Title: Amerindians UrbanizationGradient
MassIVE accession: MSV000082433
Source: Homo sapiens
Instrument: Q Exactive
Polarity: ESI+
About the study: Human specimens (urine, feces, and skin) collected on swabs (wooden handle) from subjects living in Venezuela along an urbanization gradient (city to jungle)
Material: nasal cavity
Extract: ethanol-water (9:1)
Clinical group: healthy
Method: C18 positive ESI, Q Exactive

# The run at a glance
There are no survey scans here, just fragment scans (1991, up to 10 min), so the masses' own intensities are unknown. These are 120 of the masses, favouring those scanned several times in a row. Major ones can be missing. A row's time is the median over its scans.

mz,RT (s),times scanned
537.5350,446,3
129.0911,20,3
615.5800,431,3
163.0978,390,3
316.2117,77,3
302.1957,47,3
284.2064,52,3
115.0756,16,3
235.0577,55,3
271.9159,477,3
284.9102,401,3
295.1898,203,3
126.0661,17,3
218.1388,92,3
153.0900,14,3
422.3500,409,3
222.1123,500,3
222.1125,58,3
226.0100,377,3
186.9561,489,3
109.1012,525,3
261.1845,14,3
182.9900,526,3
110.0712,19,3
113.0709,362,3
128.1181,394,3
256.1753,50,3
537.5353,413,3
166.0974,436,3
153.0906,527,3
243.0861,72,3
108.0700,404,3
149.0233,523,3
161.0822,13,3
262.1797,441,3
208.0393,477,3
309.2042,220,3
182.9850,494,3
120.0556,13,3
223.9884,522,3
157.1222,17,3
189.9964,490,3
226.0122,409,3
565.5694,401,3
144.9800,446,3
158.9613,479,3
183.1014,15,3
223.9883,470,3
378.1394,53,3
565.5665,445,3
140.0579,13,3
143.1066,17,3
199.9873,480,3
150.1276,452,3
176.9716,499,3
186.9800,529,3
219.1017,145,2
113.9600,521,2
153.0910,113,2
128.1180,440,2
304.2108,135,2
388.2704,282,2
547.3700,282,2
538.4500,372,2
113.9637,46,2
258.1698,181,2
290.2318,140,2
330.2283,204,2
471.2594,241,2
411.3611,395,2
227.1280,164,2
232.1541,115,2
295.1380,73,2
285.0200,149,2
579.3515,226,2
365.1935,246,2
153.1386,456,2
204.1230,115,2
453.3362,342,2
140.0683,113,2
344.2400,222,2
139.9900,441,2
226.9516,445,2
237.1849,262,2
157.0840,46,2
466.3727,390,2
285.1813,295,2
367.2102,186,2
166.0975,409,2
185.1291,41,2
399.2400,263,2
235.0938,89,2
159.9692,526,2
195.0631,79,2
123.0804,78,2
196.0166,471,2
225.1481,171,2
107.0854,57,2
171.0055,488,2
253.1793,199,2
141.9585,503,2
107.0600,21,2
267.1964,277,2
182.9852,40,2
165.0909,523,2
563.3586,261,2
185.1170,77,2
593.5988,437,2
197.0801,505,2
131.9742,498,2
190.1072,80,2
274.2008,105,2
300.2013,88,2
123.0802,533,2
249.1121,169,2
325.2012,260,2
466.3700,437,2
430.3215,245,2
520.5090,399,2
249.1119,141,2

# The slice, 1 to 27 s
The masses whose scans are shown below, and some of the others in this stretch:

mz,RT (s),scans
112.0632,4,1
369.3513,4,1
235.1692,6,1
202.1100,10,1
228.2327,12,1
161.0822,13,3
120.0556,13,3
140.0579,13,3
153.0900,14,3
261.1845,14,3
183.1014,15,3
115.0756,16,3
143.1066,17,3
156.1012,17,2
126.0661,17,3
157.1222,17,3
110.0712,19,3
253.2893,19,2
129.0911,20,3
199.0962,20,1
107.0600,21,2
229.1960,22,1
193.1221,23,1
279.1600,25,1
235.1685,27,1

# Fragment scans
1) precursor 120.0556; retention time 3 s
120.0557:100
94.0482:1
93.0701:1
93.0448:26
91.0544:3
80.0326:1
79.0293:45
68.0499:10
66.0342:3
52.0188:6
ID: Composition C6H6N3+; not identified further. Confidence 1.00.
Peaks:
  120.0557 precursor
  93.0448 C5H5N2+ (loss of HCN)
  79.0293 C4H3N2+ (loss of C2H3N)
  66.0342 C4H4N+ (loss of C2H2N2)
  52.0188 C3H2N+ (loss of C3H4N2)

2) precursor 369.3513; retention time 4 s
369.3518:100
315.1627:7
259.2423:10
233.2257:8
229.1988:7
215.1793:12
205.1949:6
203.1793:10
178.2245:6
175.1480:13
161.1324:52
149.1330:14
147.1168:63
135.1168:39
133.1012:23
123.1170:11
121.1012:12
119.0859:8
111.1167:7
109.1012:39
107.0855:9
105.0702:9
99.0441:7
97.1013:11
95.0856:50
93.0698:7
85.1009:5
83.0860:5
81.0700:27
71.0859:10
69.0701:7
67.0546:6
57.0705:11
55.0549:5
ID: Composition C27H45+; not identified further. Confidence 1.00. Class: Steroids and steroid derivatives.
Peaks:
  369.3518 precursor
  259.2423 C19H31+
  233.2257 C17H29+
  215.1793 C16H23+
  205.1949 C15H25+
  203.1793 C15H23+
  175.1480 C13H19+
  161.1324 C12H17+
  149.1330 C11H17+
  147.1168 C11H15+
  135.1168 C10H15+
  123.1170 C9H15+
  119.0859 C9H11+
  111.1167 C8H15+
  109.1012 C8H13+
  107.0855 C8H11+
  105.0702 C8H9+
  97.1013 C7H13+
  95.0856 C7H11+
  93.0698 C7H9+
  85.1009 C6H13+
  83.0860 C6H11+
  81.0700 C6H9+
  71.0859 C5H11+
  69.0701 C5H9+
  67.0546 C5H7+
  57.0705 C4H9+
  55.0549 C4H7+

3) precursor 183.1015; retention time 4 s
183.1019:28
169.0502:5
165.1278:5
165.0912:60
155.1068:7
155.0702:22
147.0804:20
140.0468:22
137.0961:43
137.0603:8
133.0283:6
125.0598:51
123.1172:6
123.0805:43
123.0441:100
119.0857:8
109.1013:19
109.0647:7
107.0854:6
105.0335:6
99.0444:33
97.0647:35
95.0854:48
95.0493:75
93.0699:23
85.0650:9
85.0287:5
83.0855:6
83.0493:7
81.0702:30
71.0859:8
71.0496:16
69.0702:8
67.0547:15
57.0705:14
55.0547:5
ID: Composition C10H15O3+; not identified further. Confidence 1.00.
Peaks:
  183.1019 precursor
  165.0912 C10H13O2+ (loss of H2O)
  155.1068 C9H15O2+ (loss of CO)
  155.0702 C8H11O3+ (loss of C2H4)
  147.0804 C10H11O+ (loss of 2 H2O)
  140.0468 C7H8O3+•
  137.0961 C9H13O+ (loss of CH2O2)
  137.0603 C8H9O2+ (loss of C2H6O)
  125.0598 C7H9O2+ (loss of C3H6O)
  123.0805 C8H11O+ (loss of C2H4O2)
  123.0441 C7H7O2+ (loss of C3H8O)
  119.0857 C9H11+ (loss of CH2O2 + H2O)
  109.1013 C8H13+ (loss of C2H2O3)
  109.0647 C7H9O+ (loss of C3H6O2)
  107.0854 C8H11+ (loss of C2H4O3)
  105.0335 C7H5O+
  99.0444 C5H7O2+ (loss of C5H8O)
  97.0647 C6H9O+ (loss of C4H6O2)
  95.0854 C7H11+ (loss of C3H4O3)
  95.0493 C6H7O+ (loss of C4H8O2)
  93.0699 C7H9+ (loss of C3H6O3)
  85.0650 C5H9O+ (loss of C5H6O2)
  85.0287 C4H5O2+ (loss of C6H10O)
  83.0855 C6H11+
  83.0493 C5H7O+
  81.0702 C6H9+
  71.0859 C5H11+
  71.0496 C4H7O+
  69.0702 C5H9+
  67.0547 C5H7+
  57.0705 C4H9+
  55.0547 C4H7+

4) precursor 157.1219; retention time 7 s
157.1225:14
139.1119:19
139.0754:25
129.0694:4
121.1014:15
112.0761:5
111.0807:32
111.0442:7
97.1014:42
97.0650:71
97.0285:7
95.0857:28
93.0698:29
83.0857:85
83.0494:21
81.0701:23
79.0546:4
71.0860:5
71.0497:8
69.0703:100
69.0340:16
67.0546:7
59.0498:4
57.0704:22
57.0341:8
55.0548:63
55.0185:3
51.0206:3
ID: Ion C9H17O2+, likely [M+H]+ of C9H16O2; structure open. Confidence 0.97. Class: Lactones.
Peaks:
  157.1225 precursor
  139.1119 C9H15O+ (loss of H2O)
  111.0807 C7H11O+ (loss of C2H6O)
  97.1014 C7H13+ (loss of C2H4O2)
  97.0650 C6H9O+ (loss of C3H8O)
  95.0857 C7H11+ (loss of C2H6O2)
  93.0698 C7H9+
  83.0857 C6H11+ (loss of C3H6O2)
  83.0494 C5H7O+ (loss of C4H10O)
  81.0701 C6H9+ (loss of C3H8O2)
  79.0546 C6H7+
  71.0860 C5H11+ (loss of C4H6O2)
  71.0497 C4H7O+ (loss of C5H10O)
  69.0703 C5H9+ (loss of C4H8O2)
  69.0340 C4H5O+ (loss of C5H12O)
  67.0546 C5H7+ (loss of C4H10O2)
  59.0498 C3H7O+ (loss of C6H10O)
  57.0704 C4H9+
  57.0341 C3H5O+
  55.0548 C4H7+
Possible structures for C9H16O2 [M+H]+ (probability):
  Hept-trans-2-en-1-yl acetate, CCCCC=CCOC(C)=O (0.07)
  hex-2-en-1-yl propanoate, CCCC=CCOC(=O)CC (0.06)
  Delta-nonalactone, CCCCC1CCCC(=O)O1 (0.04)
  Allyl hexanoate, C=CCOC(=O)CCCCC (0.03)
  none of these (0.80)

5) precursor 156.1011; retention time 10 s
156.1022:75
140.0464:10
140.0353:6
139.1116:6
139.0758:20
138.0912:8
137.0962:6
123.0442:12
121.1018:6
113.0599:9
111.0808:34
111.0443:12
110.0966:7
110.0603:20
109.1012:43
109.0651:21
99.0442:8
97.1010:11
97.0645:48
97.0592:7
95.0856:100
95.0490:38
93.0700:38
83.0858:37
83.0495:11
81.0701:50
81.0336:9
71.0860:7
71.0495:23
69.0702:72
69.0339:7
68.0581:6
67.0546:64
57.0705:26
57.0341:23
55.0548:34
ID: Composition C8H14NO2+; not identified further. Confidence 0.99.
Peaks:
  156.1022 precursor
  139.0758 C8H11O2+ (loss of NH3)
  138.0912 C8H12NO+ (loss of H2O)
  113.0599 C6H9O2+ (loss of C2H5N)
  111.0808 C7H11O+ (loss of CH3NO)
  111.0443 C6H7O2+ (loss of C2H7N)
  110.0966 C7H12N+ (loss of CH2O2)
  110.0603 C6H8NO+ (loss of C2H6O)
  109.0651 C7H9O+ (loss of CH5NO)
  99.0442 C5H7O2+ (loss of C3H7N)
  97.1010 C7H13+ (loss of CHNO2)
  97.0645 C6H9O+ (loss of C2H5NO)
  95.0856 C7H11+ (loss of CH3NO2)
  95.0490 C6H7O+ (loss of C2H7NO)
  93.0700 C7H9+ (loss of CH5NO2)
  83.0858 C6H11+ (loss of C2H3NO2)
  83.0495 C5H7O+ (loss of C3H7NO)
  81.0701 C6H9+ (loss of C2H5NO2)
  81.0336 C5H5O+ (loss of C3H9NO)
  71.0860 C5H11+ (loss of C3H3NO2)
  71.0495 C4H7O+ (loss of C4H7NO)
  69.0702 C5H9+ (loss of C3H5NO2)
  69.0339 C4H5O+ (loss of C4H9NO)
  67.0546 C5H7+ (loss of C3H7NO2)
  57.0705 C4H9+ (loss of C4H5NO2)
  57.0341 C3H5O+ (loss of C5H9NO)
  55.0548 C4H7+

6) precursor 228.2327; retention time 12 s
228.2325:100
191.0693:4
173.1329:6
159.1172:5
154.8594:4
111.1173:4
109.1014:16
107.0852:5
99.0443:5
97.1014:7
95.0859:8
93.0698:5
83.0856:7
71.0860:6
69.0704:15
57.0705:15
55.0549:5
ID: Composition C14H30NO+; not identified further. Confidence 0.95.
Peaks:
  228.2325 precursor
  111.1173 C8H15+
  109.1014 C8H13+
  107.0852 C8H11+
  97.1014 C7H13+
  95.0859 C7H11+
  93.0698 C7H9+
  83.0856 C6H11+
  71.0860 C5H11+
  69.0704 C5H9+
  57.0705 C4H9+
  55.0549 C4H7+

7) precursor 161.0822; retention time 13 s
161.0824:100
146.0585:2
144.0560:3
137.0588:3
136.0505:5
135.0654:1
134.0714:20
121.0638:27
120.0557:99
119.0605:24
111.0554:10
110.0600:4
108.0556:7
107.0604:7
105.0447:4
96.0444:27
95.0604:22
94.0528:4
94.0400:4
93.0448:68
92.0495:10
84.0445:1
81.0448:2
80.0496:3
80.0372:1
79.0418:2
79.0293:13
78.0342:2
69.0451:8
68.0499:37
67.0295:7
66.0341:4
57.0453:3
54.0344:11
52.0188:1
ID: Composition C8H9N4+; not identified further. Confidence 1.00.
Peaks:
  161.0824 precursor
  134.0714 C7H8N3+ (loss of HCN)
  121.0638 C6H7N3+•
  120.0557 C6H6N3+ (loss of C2H3N)
  119.0605 C7H7N2+ (loss of CH2N2)
  108.0556 C5H6N3+ (loss of C3H3N)
  107.0604 C6H7N2+ (loss of C2H2N2)
  95.0604 C5H7N2+ (loss of C3H2N2)
  93.0448 C5H5N2+ (loss of C3H4N2)
  92.0495 C6H6N+ (loss of C2H3N3)
  79.0293 C4H3N2+ (loss of C4H6N2)
  69.0451 C3H5N2+ (loss of C5H4N2)
  68.0499 C4H6N+ (loss of C4H3N3)
  67.0295 C3H3N2+ (loss of C5H6N2)
  66.0341 C4H4N+ (loss of C4H5N3)
  54.0344 C3H4N+

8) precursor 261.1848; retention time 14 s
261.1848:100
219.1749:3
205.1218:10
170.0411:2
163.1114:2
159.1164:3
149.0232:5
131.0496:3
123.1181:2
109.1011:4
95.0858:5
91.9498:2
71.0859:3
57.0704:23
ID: Composition C17H25O2+; not identified further. Confidence 0.99.
Peaks:
  261.1848 precursor
  219.1749 C15H23O+ (loss of C2H2O)
  205.1218 C13H17O2+ (loss of C4H8)
  163.1114 C11H15O+ (loss of C6H10O)
  159.1164 C12H15+
  131.0496 C9H7O+
  109.1011 C8H13+
  95.0858 C7H11+
  71.0859 C5H11+
  57.0704 C4H9+
Possible structures for C17H24O2 [M+H]+ (probability):
  1-(3,5-ditert-butyl-4-hydroxyphenyl)prop-2-en-1-one, C=CC(=O)c1cc(C(C)(C)C)c(O)c(C(C)(C)C)c1 (0.08)
  6,8-ditert-butyl-3,4-dihydrochromen-2-one, CC(C)(C)c1cc2c(c(C(C)(C)C)c1)OC(=O)CC2 (0.03)
  CC(=O)c1cc(C(C)(C)C)c(C=O)c(C(C)(C)C)c1 (in silico) (0.03)
  none of these (0.86)

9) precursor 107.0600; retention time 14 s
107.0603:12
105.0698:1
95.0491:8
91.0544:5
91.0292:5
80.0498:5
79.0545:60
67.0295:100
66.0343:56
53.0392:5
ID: Composition C6H7N2+; not identified further. Confidence 1.00.
Peaks:
  107.0603 precursor
  91.0292 C5H3N2+ (loss of CH4)
  80.0498 C5H6N+ (loss of HCN)
  67.0295 C3H3N2+ (loss of C3H4)
  66.0343 C4H4N+ (loss of C2H3N)
  53.0392 C4H5+ (loss of C2H2N2)

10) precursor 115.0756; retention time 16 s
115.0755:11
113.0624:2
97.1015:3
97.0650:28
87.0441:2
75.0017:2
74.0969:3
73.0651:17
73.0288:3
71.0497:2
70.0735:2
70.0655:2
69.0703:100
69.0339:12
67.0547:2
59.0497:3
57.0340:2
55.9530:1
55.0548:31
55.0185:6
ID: Ion C6H11O2+, likely [M+H]+ of C6H10O2; structure open. Confidence 0.98. Class: Lactones.
Peaks:
  115.0755 precursor
  97.0650 C6H9O+ (loss of H2O)
  73.0651 C4H9O+ (loss of C2H2O)
  69.0703 C5H9+ (loss of CH2O2)
  69.0339 C4H5O+ (loss of C2H6O)
  55.0548 C4H7+ (loss of C2H4O2)
  55.0185 C3H3O+ (loss of C3H8O)

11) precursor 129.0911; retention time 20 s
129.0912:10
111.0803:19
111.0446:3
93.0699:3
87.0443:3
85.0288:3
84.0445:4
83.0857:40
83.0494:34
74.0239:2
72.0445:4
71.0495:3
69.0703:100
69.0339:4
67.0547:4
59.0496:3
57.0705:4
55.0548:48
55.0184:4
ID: Ion C7H13O2+, likely [M+H]+ of C7H12O2; structure open. Confidence 0.88.
Peaks:
  129.0912 precursor
  111.0803 C7H11O+ (loss of H2O)
  83.0857 C6H11+ (loss of CH2O2)
  83.0494 C5H7O+ (loss of C2H6O)
  69.0703 C5H9+ (loss of C2H4O2)
  55.0548 C4H7+ (loss of C3H6O2)
  55.0184 C3H3O+ (loss of C4H10O)

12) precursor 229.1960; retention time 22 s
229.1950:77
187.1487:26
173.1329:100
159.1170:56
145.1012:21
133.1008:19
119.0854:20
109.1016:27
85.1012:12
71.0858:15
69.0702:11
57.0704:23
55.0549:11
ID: Composition C17H25+; not identified further. Confidence 1.00.
Peaks:
  229.1950 precursor
  187.1487 C14H19+ (loss of C3H6)
  173.1329 C13H17+ (loss of C4H8)
  159.1170 C12H15+ (loss of C5H10)
  145.1012 C11H13+ (loss of C6H12)
  119.0854 C9H11+
  109.1016 C8H13+
  85.1012 C6H13+
  71.0858 C5H11+
  69.0702 C5H9+
  57.0704 C4H9+
  55.0549 C4H7+

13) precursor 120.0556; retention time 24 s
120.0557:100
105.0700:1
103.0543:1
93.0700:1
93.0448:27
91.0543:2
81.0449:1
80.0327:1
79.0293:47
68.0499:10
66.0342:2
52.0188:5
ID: Composition C6H6N3+; not identified further. Confidence 1.00.
Peaks:
  120.0557 precursor
  93.0448 C5H5N2+ (loss of HCN)
  79.0293 C4H3N2+ (loss of C2H3N)
  66.0342 C4H4N+ (loss of C2H2N2)
  52.0188 C3H2N+ (loss of C3H4N2)

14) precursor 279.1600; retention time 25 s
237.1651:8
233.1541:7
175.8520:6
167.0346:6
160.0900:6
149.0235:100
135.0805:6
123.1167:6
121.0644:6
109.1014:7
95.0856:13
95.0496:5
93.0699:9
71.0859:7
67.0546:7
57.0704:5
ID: Ion C16H23O4+, likely [M+H]+ of C16H22O4; structure open. Confidence 0.99. Class: Benzene and substituted derivatives.
Peaks:
  233.1541 C15H21O2+ (loss of CH2O2)
  167.0346 C8H7O4+
  149.0235 C8H5O3+
  135.0805 C9H11O+
  123.1167 C9H15+
  121.0644 C8H9O+
  109.1014 C8H13+
  95.0856 C7H11+
  95.0496 C6H7O+
  93.0699 C7H9+
  71.0859 C5H11+
  67.0546 C5H7+
  57.0704 C4H9+

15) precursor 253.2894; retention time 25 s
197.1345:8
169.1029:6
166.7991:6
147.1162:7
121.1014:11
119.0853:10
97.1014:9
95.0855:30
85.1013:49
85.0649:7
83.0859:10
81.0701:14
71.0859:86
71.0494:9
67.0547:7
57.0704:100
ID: Composition C18H37+; not identified further. Confidence 1.00.
Peaks:
  97.1014 C7H13+
  85.1013 C6H13+
  83.0859 C6H11+
  71.0859 C5H11+
  57.0704 C4H9+

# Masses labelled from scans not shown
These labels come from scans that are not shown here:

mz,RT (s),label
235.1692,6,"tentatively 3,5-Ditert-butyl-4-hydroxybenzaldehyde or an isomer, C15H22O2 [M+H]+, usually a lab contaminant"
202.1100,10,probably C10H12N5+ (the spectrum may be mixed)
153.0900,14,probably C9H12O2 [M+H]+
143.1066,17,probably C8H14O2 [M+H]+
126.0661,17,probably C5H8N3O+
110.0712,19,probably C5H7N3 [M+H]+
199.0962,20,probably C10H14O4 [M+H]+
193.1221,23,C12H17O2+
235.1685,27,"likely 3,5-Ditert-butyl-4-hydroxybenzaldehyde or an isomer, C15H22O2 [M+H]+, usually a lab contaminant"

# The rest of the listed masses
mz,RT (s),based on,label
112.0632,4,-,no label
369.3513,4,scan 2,C27H45+
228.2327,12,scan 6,C14H30NO+
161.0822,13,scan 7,C8H9N4+
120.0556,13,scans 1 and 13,C6H6N3+
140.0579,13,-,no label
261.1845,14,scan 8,C17H25O2+
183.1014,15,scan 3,C10H15O3+
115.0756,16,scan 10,probably C6H10O2 [M+H]+
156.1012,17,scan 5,C8H14NO2+
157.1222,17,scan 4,probably C9H16O2 [M+H]+
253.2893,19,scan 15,C18H37+
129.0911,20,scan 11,probably C7H12O2 [M+H]+
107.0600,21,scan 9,C6H7N2+
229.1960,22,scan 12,C17H25+
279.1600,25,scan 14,probably C16H22O4 [M+H]+